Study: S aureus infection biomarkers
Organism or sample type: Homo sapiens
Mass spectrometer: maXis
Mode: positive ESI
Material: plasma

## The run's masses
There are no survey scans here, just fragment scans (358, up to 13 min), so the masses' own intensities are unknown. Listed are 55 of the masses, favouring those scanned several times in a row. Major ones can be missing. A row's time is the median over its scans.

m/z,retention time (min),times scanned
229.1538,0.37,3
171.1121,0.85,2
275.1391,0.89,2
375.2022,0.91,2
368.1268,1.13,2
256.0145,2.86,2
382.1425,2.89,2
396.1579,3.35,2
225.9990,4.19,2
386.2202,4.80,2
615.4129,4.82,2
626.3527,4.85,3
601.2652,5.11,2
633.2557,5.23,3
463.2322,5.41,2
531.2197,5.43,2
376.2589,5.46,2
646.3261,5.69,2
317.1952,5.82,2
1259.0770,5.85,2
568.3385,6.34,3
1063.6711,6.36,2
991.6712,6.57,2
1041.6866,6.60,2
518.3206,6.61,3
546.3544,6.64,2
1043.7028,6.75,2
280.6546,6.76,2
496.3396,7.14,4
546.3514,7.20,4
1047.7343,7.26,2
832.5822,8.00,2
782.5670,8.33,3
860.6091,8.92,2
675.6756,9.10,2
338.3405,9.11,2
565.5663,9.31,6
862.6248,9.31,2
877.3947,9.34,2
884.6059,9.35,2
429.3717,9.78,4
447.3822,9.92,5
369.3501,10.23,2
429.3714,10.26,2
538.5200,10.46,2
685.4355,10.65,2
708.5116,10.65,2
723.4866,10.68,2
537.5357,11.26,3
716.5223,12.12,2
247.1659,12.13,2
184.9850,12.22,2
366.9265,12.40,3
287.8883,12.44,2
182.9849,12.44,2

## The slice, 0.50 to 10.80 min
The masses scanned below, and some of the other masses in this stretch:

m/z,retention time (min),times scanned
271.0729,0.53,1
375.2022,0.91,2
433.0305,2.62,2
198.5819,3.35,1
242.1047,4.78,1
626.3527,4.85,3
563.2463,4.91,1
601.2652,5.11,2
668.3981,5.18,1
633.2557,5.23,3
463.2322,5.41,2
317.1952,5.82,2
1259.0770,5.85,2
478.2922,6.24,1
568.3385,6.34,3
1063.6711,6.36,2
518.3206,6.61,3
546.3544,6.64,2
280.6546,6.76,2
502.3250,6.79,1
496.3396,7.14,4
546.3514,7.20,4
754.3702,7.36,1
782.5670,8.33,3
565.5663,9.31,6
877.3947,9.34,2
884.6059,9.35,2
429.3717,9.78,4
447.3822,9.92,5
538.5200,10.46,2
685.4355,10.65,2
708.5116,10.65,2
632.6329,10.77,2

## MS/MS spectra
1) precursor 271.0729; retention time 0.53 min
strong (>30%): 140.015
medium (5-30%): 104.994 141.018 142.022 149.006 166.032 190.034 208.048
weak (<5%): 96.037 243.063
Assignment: [M+H]+ of C11H14N2O4S, probably 3-(Cystein-S-yl)paracetamol, CC(=O)Nc1ccc(O)c(SCC(N)C(=O)O)c1. Confidence 0.72. Likely class: Carboxylic acids and derivatives.
Ranked candidates for C11H14N2O4S [M+H]+:
3-(Cystein-S-yl)paracetamol, CC(=O)Nc1ccc(O)c(SCC(N)C(=O)O)c1, p=0.72
other, p=0.28
Peaks:
140.015: C6H6NOS+
149.006: C8H5OS+
166.032: C8H8NOS+

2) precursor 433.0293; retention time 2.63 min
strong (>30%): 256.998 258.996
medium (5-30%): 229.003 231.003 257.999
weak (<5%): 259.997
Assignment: C15H15Cl2N4O7+; most likely C15H14Cl2N4O7 as [M+H]+. No structure assigned. Confidence 0.74.
Ranked candidates for C15H14Cl2N4O7 [M+H]+:
Nc1nc(=O)c(-c2cccc(Cl)c2Cl)nn1C1OC(C(=O)O)C(O)C(O)C1O, p=0.11
Nc1nnc(-c2cccc(Cl)c2Cl)c(=O)n1C1OC(C(=O)O)C(O)C(O)C1O (in silico), p=0.04
other, p=0.85

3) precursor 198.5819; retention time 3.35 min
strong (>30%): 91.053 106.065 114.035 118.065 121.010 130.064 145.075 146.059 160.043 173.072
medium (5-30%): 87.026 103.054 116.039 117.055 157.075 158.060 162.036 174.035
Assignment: Formula: undetermined. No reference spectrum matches.

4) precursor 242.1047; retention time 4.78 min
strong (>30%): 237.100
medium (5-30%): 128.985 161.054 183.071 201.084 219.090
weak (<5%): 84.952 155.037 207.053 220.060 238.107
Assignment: Reads as metal adduct ion. Confidence 0.60.

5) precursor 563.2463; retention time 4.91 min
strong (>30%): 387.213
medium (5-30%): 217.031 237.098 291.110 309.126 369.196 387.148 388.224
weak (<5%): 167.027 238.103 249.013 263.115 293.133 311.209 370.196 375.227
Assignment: Ion formula probably C27H40NaO11+. Confidence 0.56.
Peaks:
217.031: C6H10NaO7+
309.126: C23H17O+
375.227: C24H32NaO2+
387.213: C21H32NaO5+
388.224: C23H32O5+•

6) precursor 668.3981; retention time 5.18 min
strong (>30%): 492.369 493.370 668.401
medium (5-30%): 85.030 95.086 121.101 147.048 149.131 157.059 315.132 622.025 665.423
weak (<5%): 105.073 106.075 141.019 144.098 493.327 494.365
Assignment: Low-mass fragments fit 149.131 C11H17+, 121.101 C9H13+, 95.086 C7H11+. Formula: undetermined. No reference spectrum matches.

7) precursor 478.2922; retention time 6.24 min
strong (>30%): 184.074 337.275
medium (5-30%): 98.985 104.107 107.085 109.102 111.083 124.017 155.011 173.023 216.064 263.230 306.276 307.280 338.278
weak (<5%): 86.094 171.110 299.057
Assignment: Composition C23H45NO7P+; not identified further.

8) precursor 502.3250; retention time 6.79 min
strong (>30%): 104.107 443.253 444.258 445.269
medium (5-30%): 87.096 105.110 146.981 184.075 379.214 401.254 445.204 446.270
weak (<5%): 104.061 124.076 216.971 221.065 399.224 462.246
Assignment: C24H50NNaO6P+; most likely C24H50NO6P as [M+Na]+. No structure assigned. Confidence 0.95.
Peaks:
104.107: C5H14NO+
124.076: C7H10NO+
146.981: C2H5NaO4P+
399.224: C19H37NaO5P+
443.253: C21H41NaO6P+
445.269: C21H43NaO6P+

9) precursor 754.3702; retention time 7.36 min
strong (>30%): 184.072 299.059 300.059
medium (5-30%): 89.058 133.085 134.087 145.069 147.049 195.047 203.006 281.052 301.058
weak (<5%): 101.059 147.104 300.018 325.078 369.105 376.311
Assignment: Reads as siloxane background ion. Confidence 0.95.

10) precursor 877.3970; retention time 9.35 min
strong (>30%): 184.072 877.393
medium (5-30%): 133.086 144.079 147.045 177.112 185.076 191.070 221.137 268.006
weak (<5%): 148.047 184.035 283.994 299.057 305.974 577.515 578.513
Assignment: Low-mass fragments fit 144.079 C10H10N+, 133.086 C6H13O3+. Formula: undetermined. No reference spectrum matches.

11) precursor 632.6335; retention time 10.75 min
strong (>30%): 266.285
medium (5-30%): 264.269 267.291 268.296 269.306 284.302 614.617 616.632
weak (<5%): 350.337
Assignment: Ion formula probably C42H82NO2+. This scan alone may not settle the call.

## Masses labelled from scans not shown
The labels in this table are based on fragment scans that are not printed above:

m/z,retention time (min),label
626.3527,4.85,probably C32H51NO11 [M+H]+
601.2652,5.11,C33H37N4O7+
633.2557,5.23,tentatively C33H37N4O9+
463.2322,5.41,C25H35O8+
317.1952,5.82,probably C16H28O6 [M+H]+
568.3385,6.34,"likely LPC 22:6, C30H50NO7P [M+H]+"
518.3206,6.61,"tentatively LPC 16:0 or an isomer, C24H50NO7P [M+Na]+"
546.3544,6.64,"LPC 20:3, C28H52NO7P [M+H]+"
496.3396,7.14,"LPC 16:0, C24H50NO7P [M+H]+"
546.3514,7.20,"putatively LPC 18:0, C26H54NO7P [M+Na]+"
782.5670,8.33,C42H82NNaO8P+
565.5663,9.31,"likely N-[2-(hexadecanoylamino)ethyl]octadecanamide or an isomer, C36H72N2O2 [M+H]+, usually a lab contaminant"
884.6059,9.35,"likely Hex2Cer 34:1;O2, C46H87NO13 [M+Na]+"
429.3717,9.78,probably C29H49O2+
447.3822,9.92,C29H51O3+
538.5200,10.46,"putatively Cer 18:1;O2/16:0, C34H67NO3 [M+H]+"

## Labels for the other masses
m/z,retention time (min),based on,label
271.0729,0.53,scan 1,"likely 3-(Cystein-S-yl)paracetamol, C11H14N2O4S [M+H]+"
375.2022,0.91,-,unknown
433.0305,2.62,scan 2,probably C15H14Cl2N4O7 [M+H]+
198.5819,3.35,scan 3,unknown
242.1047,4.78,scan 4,probably a metal adduct ion
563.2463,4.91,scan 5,tentatively C27H40NaO11+
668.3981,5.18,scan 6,unknown
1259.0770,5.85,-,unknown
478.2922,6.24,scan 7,probably C23H45NO7P+
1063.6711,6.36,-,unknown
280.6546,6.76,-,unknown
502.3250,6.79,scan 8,probably C24H50NO6P [M+Na]+
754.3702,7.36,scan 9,probably a siloxane background ion
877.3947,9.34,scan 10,unknown
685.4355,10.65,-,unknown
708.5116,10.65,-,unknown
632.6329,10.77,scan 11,tentatively C42H82NO2+